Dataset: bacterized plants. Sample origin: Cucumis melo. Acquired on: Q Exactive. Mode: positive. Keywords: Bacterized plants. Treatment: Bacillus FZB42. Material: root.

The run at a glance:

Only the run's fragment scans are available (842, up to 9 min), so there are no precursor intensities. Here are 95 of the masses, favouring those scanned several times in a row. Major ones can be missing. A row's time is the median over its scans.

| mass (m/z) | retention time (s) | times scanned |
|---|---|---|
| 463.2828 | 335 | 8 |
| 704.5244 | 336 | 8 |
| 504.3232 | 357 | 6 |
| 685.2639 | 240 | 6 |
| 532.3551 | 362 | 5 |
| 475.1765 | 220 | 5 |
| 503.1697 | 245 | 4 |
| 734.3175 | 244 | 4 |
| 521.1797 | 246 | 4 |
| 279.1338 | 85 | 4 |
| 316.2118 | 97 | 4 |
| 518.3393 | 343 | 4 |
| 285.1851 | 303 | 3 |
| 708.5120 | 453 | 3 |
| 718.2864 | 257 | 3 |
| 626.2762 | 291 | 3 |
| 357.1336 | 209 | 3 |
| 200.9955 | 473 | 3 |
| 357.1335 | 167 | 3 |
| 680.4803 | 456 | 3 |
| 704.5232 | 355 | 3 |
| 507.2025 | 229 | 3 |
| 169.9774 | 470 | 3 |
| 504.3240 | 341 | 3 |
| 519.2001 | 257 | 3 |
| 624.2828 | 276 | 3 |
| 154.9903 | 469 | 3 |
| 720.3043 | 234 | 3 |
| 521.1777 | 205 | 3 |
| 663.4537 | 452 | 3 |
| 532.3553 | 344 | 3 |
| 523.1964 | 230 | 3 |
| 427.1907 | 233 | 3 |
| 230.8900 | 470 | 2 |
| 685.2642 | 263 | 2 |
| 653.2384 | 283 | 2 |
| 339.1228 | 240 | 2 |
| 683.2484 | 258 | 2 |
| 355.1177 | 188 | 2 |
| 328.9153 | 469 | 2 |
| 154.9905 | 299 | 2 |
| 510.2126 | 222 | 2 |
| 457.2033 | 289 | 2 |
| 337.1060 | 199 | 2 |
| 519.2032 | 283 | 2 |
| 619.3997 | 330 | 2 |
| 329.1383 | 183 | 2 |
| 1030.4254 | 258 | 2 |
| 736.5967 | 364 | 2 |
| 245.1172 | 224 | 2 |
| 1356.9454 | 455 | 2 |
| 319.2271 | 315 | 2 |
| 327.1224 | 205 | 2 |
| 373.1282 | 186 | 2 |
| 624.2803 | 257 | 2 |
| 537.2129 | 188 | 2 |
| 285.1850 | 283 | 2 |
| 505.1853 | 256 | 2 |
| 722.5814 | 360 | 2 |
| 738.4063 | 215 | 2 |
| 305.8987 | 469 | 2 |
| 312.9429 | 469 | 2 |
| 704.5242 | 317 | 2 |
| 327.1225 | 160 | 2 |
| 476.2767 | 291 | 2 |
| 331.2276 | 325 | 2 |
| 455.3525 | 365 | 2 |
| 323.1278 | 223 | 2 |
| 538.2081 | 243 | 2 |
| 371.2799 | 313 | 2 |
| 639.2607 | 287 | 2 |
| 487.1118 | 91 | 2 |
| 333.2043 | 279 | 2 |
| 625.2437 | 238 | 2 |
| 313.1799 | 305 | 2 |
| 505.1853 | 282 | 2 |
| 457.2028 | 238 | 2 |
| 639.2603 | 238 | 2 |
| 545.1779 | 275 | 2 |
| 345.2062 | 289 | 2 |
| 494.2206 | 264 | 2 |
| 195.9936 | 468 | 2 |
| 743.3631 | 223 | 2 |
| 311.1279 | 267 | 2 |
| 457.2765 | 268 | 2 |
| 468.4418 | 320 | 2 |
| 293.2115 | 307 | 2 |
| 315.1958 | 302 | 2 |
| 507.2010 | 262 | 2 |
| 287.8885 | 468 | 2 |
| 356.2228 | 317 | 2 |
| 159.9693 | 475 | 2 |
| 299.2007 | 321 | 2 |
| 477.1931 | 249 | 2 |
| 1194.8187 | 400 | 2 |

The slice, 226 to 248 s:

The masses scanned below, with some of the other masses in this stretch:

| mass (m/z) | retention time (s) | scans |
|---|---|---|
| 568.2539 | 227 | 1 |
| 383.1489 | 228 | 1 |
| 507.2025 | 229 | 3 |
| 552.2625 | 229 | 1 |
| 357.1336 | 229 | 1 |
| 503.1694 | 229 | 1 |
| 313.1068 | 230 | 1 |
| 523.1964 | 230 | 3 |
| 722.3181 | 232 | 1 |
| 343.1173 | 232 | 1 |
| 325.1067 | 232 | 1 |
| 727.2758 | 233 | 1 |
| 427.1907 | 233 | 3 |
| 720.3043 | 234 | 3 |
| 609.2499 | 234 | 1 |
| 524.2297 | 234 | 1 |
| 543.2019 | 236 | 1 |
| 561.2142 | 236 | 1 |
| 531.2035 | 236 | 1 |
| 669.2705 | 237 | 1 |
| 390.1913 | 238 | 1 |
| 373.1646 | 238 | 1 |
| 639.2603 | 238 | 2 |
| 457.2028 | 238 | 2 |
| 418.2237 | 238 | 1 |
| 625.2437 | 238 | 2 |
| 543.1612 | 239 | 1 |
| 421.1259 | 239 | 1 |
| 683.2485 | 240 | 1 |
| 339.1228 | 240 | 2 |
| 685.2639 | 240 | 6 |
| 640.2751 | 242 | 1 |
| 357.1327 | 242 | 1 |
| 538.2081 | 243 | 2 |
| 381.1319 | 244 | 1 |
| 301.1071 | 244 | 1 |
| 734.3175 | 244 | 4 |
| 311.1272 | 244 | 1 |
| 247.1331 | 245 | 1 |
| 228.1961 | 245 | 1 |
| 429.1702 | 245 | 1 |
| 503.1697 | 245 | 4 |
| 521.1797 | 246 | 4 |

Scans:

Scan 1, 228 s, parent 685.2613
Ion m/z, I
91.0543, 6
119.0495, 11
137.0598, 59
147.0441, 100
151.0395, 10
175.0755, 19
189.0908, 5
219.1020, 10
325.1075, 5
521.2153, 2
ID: Composition C39H41O11+; not identified further. Estimated probability 0.97.
Assigned peaks:
325.1075 C19H17O5+
219.1020 C13H15O3+
189.0908 C12H13O2+
175.0755 C11H11O2+
151.0395 C8H7O3+
147.0441 C9H7O2+
137.0598 C8H9O2+
119.0495 C8H7O+
91.0543 C7H7+

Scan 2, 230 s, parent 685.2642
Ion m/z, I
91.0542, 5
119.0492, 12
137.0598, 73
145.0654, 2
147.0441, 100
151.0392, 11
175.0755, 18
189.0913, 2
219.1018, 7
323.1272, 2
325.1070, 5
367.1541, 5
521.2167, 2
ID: Ion C39H41O11+, likely [M+H]+ of C39H40O11; structure open. Estimated probability 0.94.
Assigned peaks:
367.1541 C22H23O5+
325.1070 C19H17O5+
219.1018 C13H15O3+
175.0755 C11H11O2+
151.0392 C8H7O3+
147.0441 C9H7O2+
137.0598 C8H9O2+
119.0492 C8H7O+
91.0542 C7H7+

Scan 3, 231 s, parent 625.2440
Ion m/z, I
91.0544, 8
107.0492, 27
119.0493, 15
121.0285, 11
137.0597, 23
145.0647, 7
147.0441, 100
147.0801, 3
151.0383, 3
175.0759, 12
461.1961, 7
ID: Ranked ion formulas (unconfirmed): C37H37O9+ 0.60. If right, neutral C37H36O9, [M+H]+. If C37H37O9+: fragments: 461.1961 C28H29O6+, 175.0759 C11H11O2+, 147.0441 C9H7O2+, 145.0647 C10H9O+, 137.0597 C8H9O2+, 121.0285 C7H5O2+, 119.0493 C8H7O+, 107.0492 C7H7O+, 91.0544 C7H7+.

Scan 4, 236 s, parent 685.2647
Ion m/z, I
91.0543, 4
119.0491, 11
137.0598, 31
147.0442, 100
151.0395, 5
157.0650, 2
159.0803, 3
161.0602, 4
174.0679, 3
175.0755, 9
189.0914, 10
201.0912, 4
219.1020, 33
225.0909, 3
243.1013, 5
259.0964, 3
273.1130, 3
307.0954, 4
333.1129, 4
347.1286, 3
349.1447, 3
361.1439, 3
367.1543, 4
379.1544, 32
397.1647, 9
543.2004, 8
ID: Ion C39H41O11+, likely [M+H]+ of C39H40O11; structure open. Estimated probability 0.90.
Assigned peaks:
543.2004 C32H31O8+ (loss of C7H10O3)
397.1647 C23H25O6+
379.1544 C23H23O5+
333.1129 C21H17O4+
243.1013 C15H15O3+
219.1020 C13H15O3+
189.0914 C12H13O2+
175.0755 C11H11O2+
151.0395 C8H7O3+
147.0442 C9H7O2+
137.0598 C8H9O2+
119.0491 C8H7O+
91.0543 C7H7+

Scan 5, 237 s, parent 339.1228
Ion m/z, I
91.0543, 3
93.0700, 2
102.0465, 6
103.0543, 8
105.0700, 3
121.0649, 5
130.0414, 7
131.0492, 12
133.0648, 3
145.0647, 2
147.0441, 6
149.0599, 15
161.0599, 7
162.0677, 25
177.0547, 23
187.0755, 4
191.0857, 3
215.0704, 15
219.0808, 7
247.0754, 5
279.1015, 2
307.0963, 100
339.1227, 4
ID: Composition C20H19O5+; not identified further. Estimated probability 1.00.
Assigned peaks:
339.1227 precursor
307.0963 C19H15O4+ (loss of CH4O)
247.0754 C17H11O2+ (loss of C3H8O3)
219.0808 C16H11O+ (loss of C4H8O4)
215.0704 C13H11O3+ (loss of C7H8O2)
177.0547 C10H9O3+ (loss of C10H10O2)
162.0677 C10H10O2+•
161.0599 C10H9O2+ (loss of C10H10O3)
149.0599 C9H9O2+ (loss of C11H10O3)
147.0441 C9H7O2+ (loss of C11H12O3)
131.0492 C9H7O+
121.0649 C8H9O+
103.0543 C8H7+

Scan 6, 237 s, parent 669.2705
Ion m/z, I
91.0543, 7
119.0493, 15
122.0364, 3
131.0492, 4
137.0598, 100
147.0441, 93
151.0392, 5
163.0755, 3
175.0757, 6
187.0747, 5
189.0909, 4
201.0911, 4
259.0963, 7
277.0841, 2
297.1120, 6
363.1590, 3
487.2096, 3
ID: Ion C39H41O10+, likely [M+H]+ of C39H40O10; structure open. Estimated probability 0.77.
Assigned peaks:
297.1120 C18H17O4+
259.0963 C15H15O4+
187.0747 C12H11O2+
175.0757 C11H11O2+
151.0392 C8H7O3+
147.0441 C9H7O2+
137.0598 C8H9O2+
119.0493 C8H7O+
91.0543 C7H7+

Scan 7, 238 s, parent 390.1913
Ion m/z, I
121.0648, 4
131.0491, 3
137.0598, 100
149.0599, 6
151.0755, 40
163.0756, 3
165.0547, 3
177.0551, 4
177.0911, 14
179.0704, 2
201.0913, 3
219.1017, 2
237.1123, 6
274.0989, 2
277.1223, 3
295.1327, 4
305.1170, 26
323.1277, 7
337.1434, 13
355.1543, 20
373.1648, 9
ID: Level 2: arctigenin | C21H24O6 | [M+NH4]+ | c1cc(O)c(OC)cc1CC1C(=O)OCC1Cc1ccc(OC)c(OC)c1.
Assigned peaks:
373.1648 C21H25O6+ (loss of NH3)
355.1543 C21H23O5+ (loss of H2O + NH3)
337.1434 C21H21O4+ (loss of 2 H2O + NH3)
323.1277 C20H19O4+
305.1170 C20H17O3+
295.1327 C19H19O3+
237.1123 C13H17O4+ (loss of C8H11NO2)
219.1017 C13H15O3+ (loss of C8H13NO3)
201.0913 C13H13O2+ (loss of C8H15NO4)
177.0911 C11H13O2+
165.0547 C9H9O3+
151.0755 C9H11O2+
149.0599 C9H9O2+
137.0598 C8H9O2+
121.0648 C8H9O+ methoxybenzyl

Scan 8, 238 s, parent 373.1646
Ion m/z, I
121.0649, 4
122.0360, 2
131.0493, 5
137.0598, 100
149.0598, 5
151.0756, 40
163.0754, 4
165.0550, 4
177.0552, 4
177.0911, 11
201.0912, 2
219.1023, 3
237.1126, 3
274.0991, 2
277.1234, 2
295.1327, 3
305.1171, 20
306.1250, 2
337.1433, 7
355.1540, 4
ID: Comes out with scan 7, and the two masses fit one molecule, C21H24O6, as [M+NH4]+ there and [M+H]+ here. [M+H]+ of arctigenin (C21H24O6); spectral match. c1(OC)cc(CC2C(=O)OCC2Cc2ccc(OC)c(OC)c2)ccc1O.
Assigned peaks:
355.1540 C21H23O5+ (loss of H2O)
337.1433 C21H21O4+ (loss of 2 H2O)
305.1171 C20H17O3+
295.1327 C19H19O3+ (loss of C2H6O3)
277.1234 C19H17O2+
237.1126 C13H17O4+ (loss of C8H8O2)
219.1023 C13H15O3+ (loss of C8H10O3)
201.0912 C13H13O2+ (loss of C8H12O4)
177.0911 C11H13O2+ (loss of C10H12O4)
177.0552 C10H9O3+ (loss of C11H16O3)
165.0550 C9H9O3+
151.0756 C9H11O2+
149.0598 C9H9O2+
137.0598 C8H9O2+
121.0649 C8H9O+ methoxybenzyl

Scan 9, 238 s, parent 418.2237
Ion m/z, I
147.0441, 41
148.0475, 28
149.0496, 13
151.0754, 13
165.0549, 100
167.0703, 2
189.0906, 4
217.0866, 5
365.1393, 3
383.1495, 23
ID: Best ion formula, uncertain: C23H32NO6+. Estimated probability 0.59.
Assigned peaks:
217.0866 C13H13O3+
165.0549 C9H9O3+
151.0754 C9H11O2+
147.0441 C9H7O2+

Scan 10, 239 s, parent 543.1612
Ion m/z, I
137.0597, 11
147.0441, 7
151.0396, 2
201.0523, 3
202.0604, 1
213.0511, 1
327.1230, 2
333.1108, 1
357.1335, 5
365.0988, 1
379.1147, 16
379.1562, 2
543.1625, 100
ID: Ion C29H28NaO9+, likely [M+Na]+ of C29H28O9; structure open. This ion alone may not settle the call. Estimated probability 0.77.
Assigned peaks:
543.1625 precursor
379.1147 C20H20NaO6+ (loss of C9H8O3)
365.0988 C19H18NaO6+ (loss of C10H10O3)
357.1335 C20H21O6+ (loss of C9H7NaO3)
327.1230 C19H19O5+
201.0523 C10H10NaO3+
151.0396 C8H7O3+
147.0441 C9H7O2+
137.0597 C8H9O2+

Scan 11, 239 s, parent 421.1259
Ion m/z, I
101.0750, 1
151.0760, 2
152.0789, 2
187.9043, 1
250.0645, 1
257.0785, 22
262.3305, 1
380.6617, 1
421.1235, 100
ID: Fragments with one fitting formula: 151.0760 C9H11O2+.

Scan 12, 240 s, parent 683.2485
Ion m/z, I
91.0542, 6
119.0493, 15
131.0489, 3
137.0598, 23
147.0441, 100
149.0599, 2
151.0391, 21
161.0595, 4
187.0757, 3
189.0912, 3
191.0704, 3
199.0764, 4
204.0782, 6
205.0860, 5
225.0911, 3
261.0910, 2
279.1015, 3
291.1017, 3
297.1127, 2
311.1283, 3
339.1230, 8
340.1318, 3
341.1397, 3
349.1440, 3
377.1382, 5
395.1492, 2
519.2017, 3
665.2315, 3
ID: Ion C39H39O11+, likely [M+H]+ of C39H38O11; structure open. Estimated probability 0.90.
Assigned peaks:
377.1382 C23H21O5+
339.1230 C20H19O5+
205.0860 C12H13O3+
151.0391 C8H7O3+
147.0441 C9H7O2+
137.0598 C8H9O2+
119.0493 C8H7O+
91.0542 C7H7+

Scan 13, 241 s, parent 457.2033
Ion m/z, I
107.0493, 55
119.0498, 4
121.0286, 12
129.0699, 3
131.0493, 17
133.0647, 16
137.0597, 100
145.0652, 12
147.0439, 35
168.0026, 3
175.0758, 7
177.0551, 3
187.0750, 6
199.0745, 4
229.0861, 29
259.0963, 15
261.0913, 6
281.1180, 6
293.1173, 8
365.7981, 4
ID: Fragments with one fitting formula: 107.0493 C7H7O+. Ranked ion formulas (unconfirmed): C29H29O5+ 0.15.

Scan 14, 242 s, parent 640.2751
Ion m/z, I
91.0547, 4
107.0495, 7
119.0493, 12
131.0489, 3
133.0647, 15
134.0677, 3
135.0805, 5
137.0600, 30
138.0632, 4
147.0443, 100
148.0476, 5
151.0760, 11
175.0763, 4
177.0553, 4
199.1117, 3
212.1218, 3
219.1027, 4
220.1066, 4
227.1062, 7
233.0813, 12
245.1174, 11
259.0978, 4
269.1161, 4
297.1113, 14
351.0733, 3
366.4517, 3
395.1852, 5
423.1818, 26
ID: Ion C34H42NO11+, likely [M+NH4]+ of C34H38O11; structure open. Estimated probability 0.98.
Ranked candidates for C34H38O11 [M+NH4]+:
O=C(CCc1ccc(O)cc1)CC(CCc1ccc(O)cc1)OC1OC(COC(=O)C=Cc2ccc(O)cc2)C(O)C(O)C1O: 0.16
something else: 0.84
Assigned peaks:
423.1818 C25H27O6+
395.1852 C24H27O5+
297.1113 C18H17O4+
245.1174 C15H17O3+
233.0813 C13H13O4+
227.1062 C15H15O2+
175.0763 C11H11O2+
151.0760 C9H11O2+
147.0443 C9H7O2+
137.0600 C8H9O2+
135.0805 C9H11O+
133.0647 C9H9O+
119.0493 C8H7O+
107.0495 C7H7O+

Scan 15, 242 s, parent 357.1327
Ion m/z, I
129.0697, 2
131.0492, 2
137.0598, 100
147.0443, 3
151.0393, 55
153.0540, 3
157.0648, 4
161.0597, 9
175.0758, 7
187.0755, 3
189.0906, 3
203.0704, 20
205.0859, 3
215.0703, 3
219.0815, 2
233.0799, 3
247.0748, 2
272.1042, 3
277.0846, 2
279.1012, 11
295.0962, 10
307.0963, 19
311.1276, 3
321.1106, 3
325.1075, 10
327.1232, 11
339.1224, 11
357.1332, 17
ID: Composition C20H21O6+; not identified further. Estimated probability 1.00.
Assigned peaks:
357.1332 precursor
339.1224 C20H19O5+ (loss of H2O)
327.1232 C19H19O5+ (loss of CH2O)
325.1075 C19H17O5+ (loss of CH4O)
307.0963 C19H15O4+
295.0962 C18H15O4+ (loss of C2H6O2)
279.1012 C18H15O3+ (loss of C2H6O3)
203.0704 C12H11O3+ (loss of C8H10O3)
175.0758 C11H11O2+ (loss of C9H10O4)
161.0597 C10H9O2+ (loss of C10H12O4)
151.0393 C8H7O3+
137.0598 C8H9O2+

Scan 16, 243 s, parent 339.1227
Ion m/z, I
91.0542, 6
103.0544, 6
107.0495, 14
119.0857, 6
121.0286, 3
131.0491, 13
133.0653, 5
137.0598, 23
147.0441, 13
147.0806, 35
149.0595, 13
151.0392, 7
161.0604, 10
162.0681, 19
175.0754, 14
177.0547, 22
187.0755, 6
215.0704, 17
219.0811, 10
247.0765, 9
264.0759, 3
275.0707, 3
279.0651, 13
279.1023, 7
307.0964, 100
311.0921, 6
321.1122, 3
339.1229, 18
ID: Composition C20H19O5+; not identified further. Estimated probability 1.00.
Assigned peaks:
339.1229 precursor
311.0921 C18H15O5+ (loss of C2H4)
307.0964 C19H15O4+ (loss of CH4O)
279.1023 C18H15O3+ (loss of C2H4O2)
279.0651 C17H11O4+ (loss of C3H8O)
247.0765 C17H11O2+ (loss of C3H8O3)
219.0811 C16H11O+ (loss of C4H8O4)
215.0704 C13H11O3+ (loss of C7H8O2)
187.0755 C12H11O2+ (loss of C8H8O3)
177.0547 C10H9O3+ (loss of C10H10O2)
175.0754 C11H11O2+ (loss of C9H8O3)
162.0681 C10H10O2+•
161.0604 C10H9O2+ (loss of C10H10O3)
151.0392 C8H7O3+ (loss of C12H12O2)
149.0595 C9H9O2+ (loss of C11H10O3)
147.0806 C10H11O+ (loss of C10H8O4)
147.0441 C9H7O2+ (loss of C11H12O3)
137.0598 C8H9O2+
133.0653 C9H9O+
131.0491 C9H7O+
119.0857 C9H11+
107.0495 C7H7O+
103.0544 C8H7+
91.0542 C7H7+

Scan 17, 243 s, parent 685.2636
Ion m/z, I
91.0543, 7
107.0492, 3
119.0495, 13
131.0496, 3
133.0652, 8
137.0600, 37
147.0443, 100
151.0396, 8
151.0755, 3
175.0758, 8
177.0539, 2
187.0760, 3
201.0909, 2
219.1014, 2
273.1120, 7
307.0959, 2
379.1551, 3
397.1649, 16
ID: Ion C39H41O11+, likely [M+H]+ of C39H40O11; structure open. Estimated probability 0.92.
Assigned peaks:
397.1649 C23H25O6+
273.1120 C16H17O4+
175.0758 C11H11O2+
151.0396 C8H7O3+
147.0443 C9H7O2+
137.0600 C8H9O2+
133.0652 C9H9O+
119.0495 C8H7O+
91.0543 C7H7+

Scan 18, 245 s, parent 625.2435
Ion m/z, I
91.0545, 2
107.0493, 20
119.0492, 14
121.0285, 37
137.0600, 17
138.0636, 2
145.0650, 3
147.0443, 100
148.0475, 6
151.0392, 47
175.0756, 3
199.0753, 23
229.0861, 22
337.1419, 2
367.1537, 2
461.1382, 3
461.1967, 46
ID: Ranked ion formulas (unconfirmed): C37H37O9+ 0.60. If right, neutral C37H36O9, [M+H]+. If C37H37O9+: assigned ions: 461.1967 C28H29O6+, 229.0861 C14H13O3+, 199.0753 C13H11O2+, 151.0392 C8H7O3+, 147.0443 C9H7O2+, 137.0600 C8H9O2+, 121.0285 C7H5O2+, 119.0492 C8H7O+, 107.0493 C7H7O+.

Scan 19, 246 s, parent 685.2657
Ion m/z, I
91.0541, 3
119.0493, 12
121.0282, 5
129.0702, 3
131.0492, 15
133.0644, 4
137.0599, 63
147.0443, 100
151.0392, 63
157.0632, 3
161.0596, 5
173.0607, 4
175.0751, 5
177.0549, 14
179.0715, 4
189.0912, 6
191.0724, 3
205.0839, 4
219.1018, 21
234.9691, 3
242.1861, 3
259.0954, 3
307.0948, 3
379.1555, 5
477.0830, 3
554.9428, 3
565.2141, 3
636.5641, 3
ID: Ion C39H41O11+, likely [M+H]+ of C39H40O11; structure open. Estimated probability 0.92.
Assigned peaks:
379.1555 C23H23O5+
219.1018 C13H15O3+
189.0912 C12H13O2+
177.0549 C10H9O3+
175.0751 C11H11O2+
161.0596 C10H9O2+
151.0392 C8H7O3+
147.0443 C9H7O2+
137.0599 C8H9O2+
131.0492 C9H7O+
121.0282 C7H5O2+
119.0493 C8H7O+

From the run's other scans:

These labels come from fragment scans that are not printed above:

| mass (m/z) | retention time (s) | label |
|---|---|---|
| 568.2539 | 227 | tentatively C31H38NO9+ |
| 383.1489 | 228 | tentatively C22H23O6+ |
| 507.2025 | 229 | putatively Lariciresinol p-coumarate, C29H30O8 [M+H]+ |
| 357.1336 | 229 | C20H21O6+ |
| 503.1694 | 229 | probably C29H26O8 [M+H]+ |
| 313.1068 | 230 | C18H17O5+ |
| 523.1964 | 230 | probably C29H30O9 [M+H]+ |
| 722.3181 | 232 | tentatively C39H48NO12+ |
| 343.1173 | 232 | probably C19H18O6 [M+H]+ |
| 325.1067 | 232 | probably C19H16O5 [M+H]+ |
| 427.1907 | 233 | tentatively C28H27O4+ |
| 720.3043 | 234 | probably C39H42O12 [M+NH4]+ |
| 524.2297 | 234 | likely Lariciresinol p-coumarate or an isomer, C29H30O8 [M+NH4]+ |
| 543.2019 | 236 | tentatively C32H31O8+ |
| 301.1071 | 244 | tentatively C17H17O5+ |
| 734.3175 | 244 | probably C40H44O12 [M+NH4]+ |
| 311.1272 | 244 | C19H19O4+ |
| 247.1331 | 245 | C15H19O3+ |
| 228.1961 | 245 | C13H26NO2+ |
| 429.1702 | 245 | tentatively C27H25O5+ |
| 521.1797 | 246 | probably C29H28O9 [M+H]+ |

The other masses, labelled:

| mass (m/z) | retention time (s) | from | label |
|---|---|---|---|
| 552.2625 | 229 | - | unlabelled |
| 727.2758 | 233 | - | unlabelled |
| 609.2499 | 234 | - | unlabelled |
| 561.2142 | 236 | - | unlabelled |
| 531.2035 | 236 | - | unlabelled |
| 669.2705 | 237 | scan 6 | probably C39H40O10 [M+H]+ |
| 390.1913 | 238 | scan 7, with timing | probably [M+NH4]+ of the molecule that gives 373.1646 (putatively arctigenin) |
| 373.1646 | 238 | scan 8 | putatively arctigenin, C21H24O6 [M+H]+ |
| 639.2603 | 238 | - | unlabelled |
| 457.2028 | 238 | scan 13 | unlabelled |
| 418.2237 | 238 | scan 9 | tentatively C23H32NO6+ |
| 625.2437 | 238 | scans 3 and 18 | unlabelled |
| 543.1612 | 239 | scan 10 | probably C29H28O9 [M+Na]+ |
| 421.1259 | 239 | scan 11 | unlabelled |
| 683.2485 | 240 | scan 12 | probably C39H38O11 [M+H]+ |
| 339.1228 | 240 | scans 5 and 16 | C20H19O5+ |
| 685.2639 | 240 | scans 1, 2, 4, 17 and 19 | probably C39H40O11 [M+H]+ |
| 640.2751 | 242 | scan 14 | probably C34H38O11 [M+NH4]+ |
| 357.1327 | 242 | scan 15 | C20H21O6+ |
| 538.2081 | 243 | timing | probably [M+NH4]+ of the molecule that gives 521.1797 (C29H28O9) |
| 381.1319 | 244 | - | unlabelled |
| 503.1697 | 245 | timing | probably [M+H-H2O]+ of the molecule that gives 521.1797 (C29H28O9) |

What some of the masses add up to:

- At 238 s, 2 masses probably come from one molecule, putatively arctigenin (C21H24O6): 373.1646 [M+H]+ and 390.1913 [M+NH4]+.
- At 246 s, 3 masses probably come from one molecule, C29H28O9: 521.1797 [M+H]+, 538.2081 [M+NH4]+ and 503.1697 [M+H-H2O]+.